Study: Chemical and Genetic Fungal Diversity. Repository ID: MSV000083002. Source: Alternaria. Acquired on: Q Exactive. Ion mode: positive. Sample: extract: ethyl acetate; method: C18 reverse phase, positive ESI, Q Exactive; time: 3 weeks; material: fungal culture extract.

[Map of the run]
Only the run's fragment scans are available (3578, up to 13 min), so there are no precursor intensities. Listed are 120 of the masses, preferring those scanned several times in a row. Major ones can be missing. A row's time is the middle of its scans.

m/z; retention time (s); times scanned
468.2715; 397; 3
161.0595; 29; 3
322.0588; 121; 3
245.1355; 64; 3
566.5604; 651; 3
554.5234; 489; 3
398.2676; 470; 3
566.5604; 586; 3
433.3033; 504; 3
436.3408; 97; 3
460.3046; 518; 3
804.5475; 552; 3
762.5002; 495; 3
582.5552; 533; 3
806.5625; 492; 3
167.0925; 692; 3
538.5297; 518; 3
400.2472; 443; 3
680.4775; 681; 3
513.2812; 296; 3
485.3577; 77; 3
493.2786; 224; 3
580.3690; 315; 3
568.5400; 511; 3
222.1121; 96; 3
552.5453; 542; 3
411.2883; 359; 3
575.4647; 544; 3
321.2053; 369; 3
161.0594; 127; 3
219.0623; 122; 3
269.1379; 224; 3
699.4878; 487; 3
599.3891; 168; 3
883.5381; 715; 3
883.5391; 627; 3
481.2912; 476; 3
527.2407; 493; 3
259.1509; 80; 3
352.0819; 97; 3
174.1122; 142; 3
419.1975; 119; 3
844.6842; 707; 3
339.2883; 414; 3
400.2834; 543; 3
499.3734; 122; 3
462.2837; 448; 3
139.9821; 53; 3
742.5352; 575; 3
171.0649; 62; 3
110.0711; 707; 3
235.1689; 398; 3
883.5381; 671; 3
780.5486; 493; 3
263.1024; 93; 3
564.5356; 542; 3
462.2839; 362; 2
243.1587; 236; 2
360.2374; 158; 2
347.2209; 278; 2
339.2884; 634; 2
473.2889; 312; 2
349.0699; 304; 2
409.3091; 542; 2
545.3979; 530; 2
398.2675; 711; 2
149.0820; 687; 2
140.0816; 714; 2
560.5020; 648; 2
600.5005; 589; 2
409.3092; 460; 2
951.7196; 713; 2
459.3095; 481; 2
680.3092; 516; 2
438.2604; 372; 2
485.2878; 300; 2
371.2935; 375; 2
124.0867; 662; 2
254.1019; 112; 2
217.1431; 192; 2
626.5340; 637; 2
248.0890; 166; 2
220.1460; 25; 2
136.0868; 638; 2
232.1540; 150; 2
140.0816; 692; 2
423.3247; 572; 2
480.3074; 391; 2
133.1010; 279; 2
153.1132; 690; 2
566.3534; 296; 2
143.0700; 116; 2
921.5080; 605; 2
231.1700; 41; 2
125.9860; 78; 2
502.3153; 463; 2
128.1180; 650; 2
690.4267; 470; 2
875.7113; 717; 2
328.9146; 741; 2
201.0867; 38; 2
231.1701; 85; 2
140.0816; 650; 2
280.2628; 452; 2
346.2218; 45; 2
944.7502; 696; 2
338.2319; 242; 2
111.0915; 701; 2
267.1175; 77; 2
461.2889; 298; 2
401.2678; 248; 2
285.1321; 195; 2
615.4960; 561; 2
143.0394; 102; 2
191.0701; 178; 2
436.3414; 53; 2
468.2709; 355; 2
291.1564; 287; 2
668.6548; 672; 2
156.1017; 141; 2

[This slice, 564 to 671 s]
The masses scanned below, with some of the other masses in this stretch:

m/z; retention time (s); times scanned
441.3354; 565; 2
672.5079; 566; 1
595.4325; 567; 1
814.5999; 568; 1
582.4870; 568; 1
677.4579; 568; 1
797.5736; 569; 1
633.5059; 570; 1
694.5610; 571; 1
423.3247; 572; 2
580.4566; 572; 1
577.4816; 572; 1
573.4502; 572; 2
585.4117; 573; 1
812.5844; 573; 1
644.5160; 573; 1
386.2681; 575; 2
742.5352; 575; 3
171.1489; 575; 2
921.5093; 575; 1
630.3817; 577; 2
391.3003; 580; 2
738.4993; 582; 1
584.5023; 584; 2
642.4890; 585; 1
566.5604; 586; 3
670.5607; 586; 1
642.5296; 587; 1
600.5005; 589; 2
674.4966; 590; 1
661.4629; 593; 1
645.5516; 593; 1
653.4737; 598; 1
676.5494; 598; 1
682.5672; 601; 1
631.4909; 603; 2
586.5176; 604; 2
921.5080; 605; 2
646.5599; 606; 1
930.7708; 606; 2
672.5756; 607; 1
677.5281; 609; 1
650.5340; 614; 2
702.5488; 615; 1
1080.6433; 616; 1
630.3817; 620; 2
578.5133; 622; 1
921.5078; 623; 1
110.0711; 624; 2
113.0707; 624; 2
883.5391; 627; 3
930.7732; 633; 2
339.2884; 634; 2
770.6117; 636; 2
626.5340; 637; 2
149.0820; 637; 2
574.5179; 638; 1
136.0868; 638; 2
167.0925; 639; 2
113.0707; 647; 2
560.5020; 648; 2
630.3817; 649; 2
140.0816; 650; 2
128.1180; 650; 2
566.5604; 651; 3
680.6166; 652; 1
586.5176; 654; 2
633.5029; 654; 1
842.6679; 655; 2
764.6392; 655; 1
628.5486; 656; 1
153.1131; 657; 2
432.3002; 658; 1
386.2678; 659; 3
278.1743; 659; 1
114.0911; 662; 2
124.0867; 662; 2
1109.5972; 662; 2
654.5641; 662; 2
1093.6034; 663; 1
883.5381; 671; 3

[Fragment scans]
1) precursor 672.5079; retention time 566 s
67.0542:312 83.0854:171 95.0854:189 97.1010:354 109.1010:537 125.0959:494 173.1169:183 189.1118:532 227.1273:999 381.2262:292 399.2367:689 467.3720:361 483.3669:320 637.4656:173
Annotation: Small ions: 173.1169 C9H17O3+, 125.0959 C8H13O+, 109.1010 C8H13+, 97.1010 C7H13+, 95.0854 C7H11+, 83.0854 C6H11+, 67.0542 C5H7+.

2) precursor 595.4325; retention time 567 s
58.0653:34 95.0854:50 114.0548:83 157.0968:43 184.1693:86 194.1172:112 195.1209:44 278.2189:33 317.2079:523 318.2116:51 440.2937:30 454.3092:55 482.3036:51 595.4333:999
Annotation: Ion C36H60NaO5+, likely [M+Na]+ of C36H60O5; structure open. This scan alone may not settle the call. Confidence 0.77.
Peaks: 595.4333: C36H60NaO5+ precursor; 317.2079: C18H30NaO3+; 95.0854: C7H11+

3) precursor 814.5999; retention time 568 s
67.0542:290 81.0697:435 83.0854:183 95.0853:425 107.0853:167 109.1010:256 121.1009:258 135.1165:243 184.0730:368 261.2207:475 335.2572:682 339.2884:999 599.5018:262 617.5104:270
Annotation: Small ions: 135.1165 C10H15+, 109.1010 C8H13+, 107.0853 C8H11+, 95.0853 C7H11+, 83.0854 C6H11+, 81.0697 C6H9+, 67.0542 C5H7+.

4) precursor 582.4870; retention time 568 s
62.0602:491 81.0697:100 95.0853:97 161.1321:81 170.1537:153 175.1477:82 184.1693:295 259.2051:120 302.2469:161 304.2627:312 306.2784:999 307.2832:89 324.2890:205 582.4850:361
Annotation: Ranked ion formulas (unconfirmed): C38H64NO3+ 0.77. If C38H64NO3+: peaks explained: 324.2890 C20H38NO2+, 306.2784 C20H36NO+, 304.2627 C20H34NO+, 302.2469 C20H32NO+, 259.2051 C18H27O+, 184.1693 C11H22NO+, 175.1477 C13H19+, 170.1537 C10H20NO+, 161.1321 C12H17+, 95.0853 C7H11+, 81.0697 C6H9+, 62.0602 C2H8NO+.

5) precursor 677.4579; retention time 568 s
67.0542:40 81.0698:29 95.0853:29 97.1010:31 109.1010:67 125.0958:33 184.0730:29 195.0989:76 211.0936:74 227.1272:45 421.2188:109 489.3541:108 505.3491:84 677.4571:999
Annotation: Ion formula probably C37H66NaO9+.
Peaks: 677.4571: C37H66NaO9+ precursor; 505.3491: C28H50NaO6+; 489.3541: C28H50NaO5+; 421.2188: C21H34NaO7+; 227.1272: C12H19O4+; 211.0936: C9H16NaO4+; 195.0989: C9H16NaO3+; 125.0958: C8H13O+; 109.1010: C8H13+; 97.1010: C7H13+; 95.0853: C7H11+; 81.0698: C6H9+; 67.0542: C5H7+

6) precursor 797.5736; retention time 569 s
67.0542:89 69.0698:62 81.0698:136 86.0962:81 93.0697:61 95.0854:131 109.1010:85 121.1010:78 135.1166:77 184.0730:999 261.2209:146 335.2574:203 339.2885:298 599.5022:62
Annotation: Ion formula probably C42H83N2NaO8P+. Another ion of the same compound would help confirm this. Confidence 0.70.
Peaks: 261.2209: C18H29O+; 135.1166: C10H15+; 109.1010: C8H13+; 95.0854: C7H11+; 93.0697: C7H9+; 86.0962: C5H12N+; 81.0698: C6H9+; 69.0698: C5H9+; 67.0542: C5H7+

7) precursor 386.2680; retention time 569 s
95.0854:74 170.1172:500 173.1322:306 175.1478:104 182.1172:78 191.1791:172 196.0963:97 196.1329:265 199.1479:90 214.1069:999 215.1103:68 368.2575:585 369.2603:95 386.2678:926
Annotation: Ion C24H36NO3+, likely [M+H]+ of C24H35NO3; structure open. Confidence 0.92.
Peaks: 386.2678: C24H36NO3+ precursor; 368.2575: C24H34NO2+ (H2O lost); 199.1479: C15H19+; 196.1329: C11H18NO2+; 196.0963: C10H14NO3+; 191.1791: C14H23+; 182.1172: C10H16NO2+; 175.1478: C13H19+; 173.1322: C13H17+; 170.1172: C9H16NO2+; 95.0854: C7H11+

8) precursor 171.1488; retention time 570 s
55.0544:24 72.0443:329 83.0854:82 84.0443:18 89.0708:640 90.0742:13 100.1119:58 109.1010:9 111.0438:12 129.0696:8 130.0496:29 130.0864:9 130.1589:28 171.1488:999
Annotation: Ion C9H19N2O+, likely [M+H]+ of C9H18N2O; structure open. Confidence 0.89.
Peaks: 171.1488: C9H19N2O+ precursor; 100.1119: C6H14N+ (C3H5NO lost); 89.0708: C3H9N2O+ (C6H10 lost); 83.0854: C6H11+ (C3H8N2O lost); 72.0443: C3H6NO+ (C6H13N lost)
Possible structures for C9H18N2O [M+H]+ (probability): 3-Cyclohexyl-1,1-dimethylurea, CN(C)C(=O)NC1CCCCC1, p=0.28; none of these, p=0.72

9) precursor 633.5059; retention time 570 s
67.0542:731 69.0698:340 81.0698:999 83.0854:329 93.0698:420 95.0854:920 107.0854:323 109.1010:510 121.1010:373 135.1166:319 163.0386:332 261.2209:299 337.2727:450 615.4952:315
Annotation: Ion formula probably C39H69O6+.
Peaks: 615.4952: C39H67O5+ (H2O lost); 337.2727: C21H37O3+; 261.2209: C18H29O+; 163.0386: C9H7O3+; 135.1166: C10H15+; 109.1010: C8H13+; 107.0854: C8H11+; 95.0854: C7H11+; 93.0698: C7H9+; 83.0854: C6H11+; 81.0698: C6H9+; 69.0698: C5H9+; 67.0542: C5H7+

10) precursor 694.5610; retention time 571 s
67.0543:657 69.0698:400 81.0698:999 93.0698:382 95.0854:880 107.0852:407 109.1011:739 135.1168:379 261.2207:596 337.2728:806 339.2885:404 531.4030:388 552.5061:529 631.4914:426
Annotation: Ranked ion formulas (unconfirmed): C41H76NO7+ 0.75. If right, neutral C41H75NO7, [M+H]+. If C41H76NO7+: assigned product ions: 631.4914 C39H67O6+, 339.2885 C21H39O3+, 337.2728 C21H37O3+, 261.2207 C18H29O+, 135.1168 C10H15+, 109.1011 C8H13+, 107.0852 C8H11+, 95.0854 C7H11+, 93.0698 C7H9+, 81.0698 C6H9+, 69.0698 C5H9+, 67.0543 C5H7+.

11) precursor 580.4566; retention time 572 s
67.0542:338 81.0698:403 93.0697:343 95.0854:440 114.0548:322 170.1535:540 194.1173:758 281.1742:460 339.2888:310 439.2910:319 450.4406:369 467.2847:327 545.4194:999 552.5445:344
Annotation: Ion formula probably C34H62NO6+. Confidence 0.78.
Peaks: 545.4194: C34H57O5+ (H2O + NH3 lost); 439.2910: C24H41NO6+•; 339.2888: C21H39O3+; 281.1742: C16H25O4+; 194.1173: C11H16NO2+; 170.1535: C10H20NO+; 95.0854: C7H11+; 93.0697: C7H9+; 81.0698: C6H9+; 67.0542: C5H7+

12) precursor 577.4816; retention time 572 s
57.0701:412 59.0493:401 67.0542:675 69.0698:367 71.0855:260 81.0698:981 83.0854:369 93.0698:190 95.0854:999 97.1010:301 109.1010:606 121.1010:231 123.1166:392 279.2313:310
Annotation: Ion formula probably C36H65O5+. This scan alone may not settle the call. Confidence 0.90.
Peaks: 279.2313: C18H31O2+; 123.1166: C9H15+; 109.1010: C8H13+; 97.1010: C7H13+; 95.0854: C7H11+; 93.0698: C7H9+; 83.0854: C6H11+; 81.0698: C6H9+; 71.0855: C5H11+; 69.0698: C5H9+; 67.0542: C5H7+; 59.0493: C3H7O+; 57.0701: C4H9+

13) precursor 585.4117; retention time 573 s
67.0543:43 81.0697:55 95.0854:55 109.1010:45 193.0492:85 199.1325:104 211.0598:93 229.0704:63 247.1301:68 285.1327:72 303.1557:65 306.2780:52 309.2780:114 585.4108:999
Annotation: Ion formula probably C36H57O6+. This scan alone may not settle the call. Confidence 0.78.
Peaks: 585.4108: C36H57O6+ precursor; 309.2780: C20H37O2+; 285.1327: C14H21O6+; 229.0704: C10H13O6+; 211.0598: C10H11O5+; 199.1325: C11H19O3+; 193.0492: C10H9O4+; 109.1010: C8H13+; 95.0854: C7H11+; 81.0697: C6H9+; 67.0543: C5H7+

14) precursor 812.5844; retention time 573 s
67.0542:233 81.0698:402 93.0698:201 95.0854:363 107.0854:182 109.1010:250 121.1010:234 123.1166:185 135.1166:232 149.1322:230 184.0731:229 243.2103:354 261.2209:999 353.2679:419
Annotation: Small ions: 149.1322 C11H17+, 135.1166 C10H15+, 123.1166 C9H15+, 109.1010 C8H13+, 107.0854 C8H11+, 95.0854 C7H11+, 93.0698 C7H9+, 81.0698 C6H9+, 67.0542 C5H7+.

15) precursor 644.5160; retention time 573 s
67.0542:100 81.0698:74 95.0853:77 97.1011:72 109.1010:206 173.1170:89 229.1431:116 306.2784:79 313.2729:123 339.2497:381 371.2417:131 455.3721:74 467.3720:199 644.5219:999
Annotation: Small ions: 173.1170 C9H17O3+, 109.1010 C8H13+, 97.1011 C7H13+, 95.0853 C7H11+, 81.0698 C6H9+, 67.0542 C5H7+.

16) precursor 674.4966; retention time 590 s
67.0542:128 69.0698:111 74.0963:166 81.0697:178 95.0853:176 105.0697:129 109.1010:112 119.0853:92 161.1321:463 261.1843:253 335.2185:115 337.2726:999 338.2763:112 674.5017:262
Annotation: Level 4: C40H68NO7+.
Peaks: 674.5017: C40H68NO7+ precursor; 337.2726: C21H37O3+; 261.1843: C17H25O2+; 161.1321: C12H17+; 119.0853: C9H11+; 109.1010: C8H13+; 105.0697: C8H9+; 95.0853: C7H11+; 81.0697: C6H9+; 74.0963: C4H12N+; 69.0698: C5H9+; 67.0542: C5H7+

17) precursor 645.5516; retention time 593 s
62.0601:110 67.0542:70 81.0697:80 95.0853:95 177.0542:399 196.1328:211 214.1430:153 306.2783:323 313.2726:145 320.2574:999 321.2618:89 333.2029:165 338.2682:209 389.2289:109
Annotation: Small ions: 95.0853 C7H11+, 81.0697 C6H9+, 67.0542 C5H7+, 62.0601 C2H8NO+.

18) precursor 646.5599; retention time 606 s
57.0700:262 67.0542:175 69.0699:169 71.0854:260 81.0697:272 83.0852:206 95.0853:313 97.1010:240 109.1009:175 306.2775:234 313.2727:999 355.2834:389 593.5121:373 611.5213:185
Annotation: The ion is C37H76NO7+. Confidence 0.93.
Peaks: 611.5213: C37H71O6+ (H2O + NH3 lost); 593.5121: C37H69O5+ (2 H2O + NH3 lost); 355.2834: C21H39O4+; 313.2727: C19H37O3+; 306.2775: C20H36NO+; 109.1009: C8H13+; 97.1010: C7H13+; 95.0853: C7H11+; 83.0852: C6H11+; 81.0697: C6H9+; 71.0854: C5H11+; 69.0699: C5H9+; 67.0542: C5H7+; 57.0700: C4H9+

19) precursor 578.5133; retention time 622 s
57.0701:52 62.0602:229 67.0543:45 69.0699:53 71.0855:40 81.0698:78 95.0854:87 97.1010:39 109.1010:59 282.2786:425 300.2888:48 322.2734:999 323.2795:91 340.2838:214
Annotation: Precursor ion composition C36H68NO4+; no structure assigned.
Peaks: 340.2838: C20H38NO3+; 322.2734: C20H36NO2+; 300.2888: C18H38NO2+; 282.2786: C18H36NO+; 109.1010: C8H13+; 95.0854: C7H11+; 81.0698: C6H9+; 71.0855: C5H11+; 69.0699: C5H9+; 67.0543: C5H7+; 57.0701: C4H9+

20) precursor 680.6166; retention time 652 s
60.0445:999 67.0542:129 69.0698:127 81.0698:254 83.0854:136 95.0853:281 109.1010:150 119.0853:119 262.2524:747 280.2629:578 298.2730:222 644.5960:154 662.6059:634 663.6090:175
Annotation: Ion formula probably C42H82NO5+. Confidence 0.84.
Peaks: 662.6059: C42H80NO4+ (H2O lost); 644.5960: C42H78NO3+ (2 H2O lost); 298.2730: C18H36NO2+; 280.2629: C18H34NO+; 262.2524: C18H32N+; 119.0853: C9H11+; 109.1010: C8H13+; 95.0853: C7H11+; 83.0854: C6H11+; 81.0698: C6H9+; 69.0698: C5H9+; 67.0542: C5H7+; 60.0445: C2H6NO+

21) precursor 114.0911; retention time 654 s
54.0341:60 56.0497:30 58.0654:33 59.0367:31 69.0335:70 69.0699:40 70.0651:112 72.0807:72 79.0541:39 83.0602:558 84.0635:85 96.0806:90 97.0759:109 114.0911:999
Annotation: Ion C6H12NO+, likely [M+H]+ of C6H11NO; structure open.

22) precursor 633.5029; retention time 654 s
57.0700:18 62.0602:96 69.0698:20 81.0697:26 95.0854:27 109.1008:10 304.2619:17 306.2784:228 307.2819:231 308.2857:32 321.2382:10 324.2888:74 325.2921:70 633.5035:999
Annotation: Ion formula probably C37H70NaO6+.

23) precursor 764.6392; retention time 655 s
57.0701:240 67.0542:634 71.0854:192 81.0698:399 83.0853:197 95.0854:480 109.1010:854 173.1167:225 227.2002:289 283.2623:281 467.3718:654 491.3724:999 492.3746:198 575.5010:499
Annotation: Ion formula probably C46H86NO7+.
Peaks: 575.5010: C37H67O4+; 491.3724: C30H51O5+; 467.3718: C28H51O5+; 283.2623: C18H35O2+; 227.2002: C14H27O2+; 173.1167: C9H17O3+; 109.1010: C8H13+; 95.0854: C7H11+; 83.0853: C6H11+; 81.0698: C6H9+; 71.0854: C5H11+; 67.0542: C5H7+; 57.0701: C4H9+

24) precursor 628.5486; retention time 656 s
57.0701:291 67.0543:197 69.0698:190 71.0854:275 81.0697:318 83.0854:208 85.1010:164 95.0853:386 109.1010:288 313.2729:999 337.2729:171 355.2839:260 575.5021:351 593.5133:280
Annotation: Ion C37H74NO6+, likely [M+NH4]+ of C37H70O6; structure open. Confidence 0.95.
Peaks: 593.5133: C37H69O5+ (H2O + NH3 lost); 575.5021: C37H67O4+ (2 H2O + NH3 lost); 355.2839: C21H39O4+; 337.2729: C21H37O3+; 313.2729: C19H37O3+; 109.1010: C8H13+; 95.0853: C7H11+; 85.1010: C6H13+; 83.0854: C6H11+; 81.0697: C6H9+; 71.0854: C5H11+; 69.0698: C5H9+; 67.0543: C5H7+; 57.0701: C4H9+

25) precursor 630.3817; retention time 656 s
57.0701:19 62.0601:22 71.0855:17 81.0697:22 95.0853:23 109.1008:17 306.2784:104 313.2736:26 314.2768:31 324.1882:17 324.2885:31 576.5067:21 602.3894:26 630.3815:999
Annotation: Ion C31H53N5NaO7+, likely [M+Na]+ of C31H53N5O7; structure open. This scan alone may not settle the call. Confidence 0.84.
Peaks: 630.3815: C31H53N5NaO7+ precursor; 602.3894: C30H53N5NaO6+ (CO lost); 324.2885: C20H38NO2+; 313.2736: C19H37O3+; 306.2784: C20H36NO+; 109.1008: C8H13+; 95.0853: C7H11+; 81.0697: C6H9+; 71.0855: C5H11+; 62.0601: C2H8NO+; 57.0701: C4H9+

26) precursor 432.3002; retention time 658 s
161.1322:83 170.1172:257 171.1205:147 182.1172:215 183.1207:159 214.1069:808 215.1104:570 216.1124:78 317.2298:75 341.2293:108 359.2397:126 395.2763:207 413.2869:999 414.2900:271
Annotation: Ion formula probably C26H40NO4+. What was isolated is the M+2 isotope of that ion.

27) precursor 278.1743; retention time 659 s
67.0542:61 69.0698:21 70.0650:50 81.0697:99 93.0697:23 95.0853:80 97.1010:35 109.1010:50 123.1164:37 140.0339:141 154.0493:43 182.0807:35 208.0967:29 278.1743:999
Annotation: Ion C16H24NO3+, likely [M+H]+ of C16H23NO3; structure open. Confidence 0.88.
Peaks: 278.1743: C16H24NO3+ precursor; 208.0967: C11H14NO3+ (C5H10 lost); 182.0807: C9H12NO3+ (C7H12 lost); 154.0493: C7H8NO3+; 140.0339: C6H6NO3+; 123.1164: C9H15+; 109.1010: C8H13+; 97.1010: C7H13+; 95.0853: C7H11+; 93.0697: C7H9+; 81.0697: C6H9+; 70.0650: C4H8N+; 69.0698: C5H9+; 67.0542: C5H7+
Possible structures for C16H23NO3 [M+H]+ (probability): Cordypyridone B, C=CC1(C)CC(C)CC(C)C1c1c(O)ccn(O)c1=O, p=0.33; CC1CC(C)C2c3c(ccn(O)c3=O)OC(C)C2(C)C1, p=0.16; C=CCC1CC(C)CC(C)C1c1c(O)ccn(O)c1=O, p=0.12; Hypocrellutin A, CC1CC(C)C2c3c(ccn(O)c3=O)OC(C)(C1)C2C, p=0.10; none of these, p=0.29

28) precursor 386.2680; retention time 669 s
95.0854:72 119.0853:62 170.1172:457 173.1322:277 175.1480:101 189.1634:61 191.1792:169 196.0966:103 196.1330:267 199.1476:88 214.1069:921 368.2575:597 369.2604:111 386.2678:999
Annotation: Ion C24H36NO3+, likely [M+H]+ of C24H35NO3; structure open. Confidence 0.92.
Peaks: 386.2678: C24H36NO3+ precursor; 368.2575: C24H34NO2+ (H2O lost); 199.1476: C15H19+; 196.1330: C11H18NO2+; 196.0966: C10H14NO3+; 191.1792: C14H23+; 189.1634: C14H21+; 175.1480: C13H19+; 173.1322: C13H17+; 170.1172: C9H16NO2+; 119.0853: C9H11+; 95.0854: C7H11+

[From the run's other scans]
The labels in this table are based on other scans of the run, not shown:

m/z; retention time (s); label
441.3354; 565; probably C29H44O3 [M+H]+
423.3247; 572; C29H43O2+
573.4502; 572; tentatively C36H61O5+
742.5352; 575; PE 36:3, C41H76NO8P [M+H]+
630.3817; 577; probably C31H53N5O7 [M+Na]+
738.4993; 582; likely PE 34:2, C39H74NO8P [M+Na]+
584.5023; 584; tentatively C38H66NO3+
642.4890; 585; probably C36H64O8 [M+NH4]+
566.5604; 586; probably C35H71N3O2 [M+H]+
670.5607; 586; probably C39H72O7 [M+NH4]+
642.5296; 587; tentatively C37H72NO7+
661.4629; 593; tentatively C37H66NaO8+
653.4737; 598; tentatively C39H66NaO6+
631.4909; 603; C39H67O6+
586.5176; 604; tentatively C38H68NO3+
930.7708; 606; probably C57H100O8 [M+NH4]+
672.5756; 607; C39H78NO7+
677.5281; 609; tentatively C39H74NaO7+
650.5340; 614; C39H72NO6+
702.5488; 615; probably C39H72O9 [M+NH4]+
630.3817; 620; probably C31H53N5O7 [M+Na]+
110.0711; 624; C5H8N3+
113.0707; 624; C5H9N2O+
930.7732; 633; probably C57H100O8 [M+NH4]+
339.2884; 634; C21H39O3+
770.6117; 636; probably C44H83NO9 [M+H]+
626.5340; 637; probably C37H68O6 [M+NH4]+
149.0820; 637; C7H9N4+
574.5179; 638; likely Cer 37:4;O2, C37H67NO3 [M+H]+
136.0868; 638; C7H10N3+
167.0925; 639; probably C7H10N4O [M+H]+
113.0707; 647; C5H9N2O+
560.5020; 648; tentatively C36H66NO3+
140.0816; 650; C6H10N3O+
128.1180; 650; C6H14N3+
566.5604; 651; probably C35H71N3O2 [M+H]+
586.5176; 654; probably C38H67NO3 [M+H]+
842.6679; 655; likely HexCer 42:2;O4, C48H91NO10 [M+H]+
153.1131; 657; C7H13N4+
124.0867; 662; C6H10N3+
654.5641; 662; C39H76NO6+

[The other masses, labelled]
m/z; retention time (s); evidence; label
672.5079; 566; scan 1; unknown
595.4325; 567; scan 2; probably C36H60O5 [M+Na]+
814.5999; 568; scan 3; unknown
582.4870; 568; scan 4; unknown
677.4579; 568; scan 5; tentatively C37H66NaO9+
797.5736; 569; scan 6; tentatively C42H83N2NaO8P+
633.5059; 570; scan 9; tentatively C39H69O6+
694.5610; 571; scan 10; unknown
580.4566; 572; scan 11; tentatively C34H62NO6+
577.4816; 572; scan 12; tentatively C36H65O5+
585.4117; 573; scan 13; tentatively C36H57O6+
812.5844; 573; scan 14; unknown
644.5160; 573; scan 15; unknown
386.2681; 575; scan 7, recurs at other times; probably C24H35NO3 [M+H]+ (perhaps background, or a peak's tail)
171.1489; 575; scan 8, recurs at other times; probably C9H18N2O [M+H]+ (perhaps background, or a peak's tail)
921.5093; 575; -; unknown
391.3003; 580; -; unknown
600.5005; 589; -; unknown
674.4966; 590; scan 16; C40H68NO7+
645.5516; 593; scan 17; unknown
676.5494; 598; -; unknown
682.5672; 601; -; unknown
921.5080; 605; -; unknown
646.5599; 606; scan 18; C37H76NO7+
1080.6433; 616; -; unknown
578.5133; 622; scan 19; C36H68NO4+
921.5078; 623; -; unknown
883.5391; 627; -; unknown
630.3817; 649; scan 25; probably C31H53N5O7 [M+Na]+
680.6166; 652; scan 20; tentatively C42H82NO5+
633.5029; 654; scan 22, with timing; probably [M+Na]+ of the molecule that gives 628.5486 (C37H70O6)
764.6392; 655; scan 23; tentatively C46H86NO7+
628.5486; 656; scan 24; probably C37H70O6 [M+NH4]+
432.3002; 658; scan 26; perhaps an isotope peak of C26H40NO4+
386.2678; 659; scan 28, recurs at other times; probably C24H35NO3 [M+H]+ (perhaps background, or a peak's tail)
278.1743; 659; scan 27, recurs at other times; probably C16H23NO3 [M+H]+ (perhaps background, or a peak's tail)
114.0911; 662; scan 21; probably C6H11NO [M+H]+
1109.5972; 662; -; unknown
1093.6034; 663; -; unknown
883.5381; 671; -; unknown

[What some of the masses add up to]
- At 656 s, 2 masses probably come from one molecule, C37H70O6: 628.5486 [M+NH4]+ and 633.5029 [M+Na]+.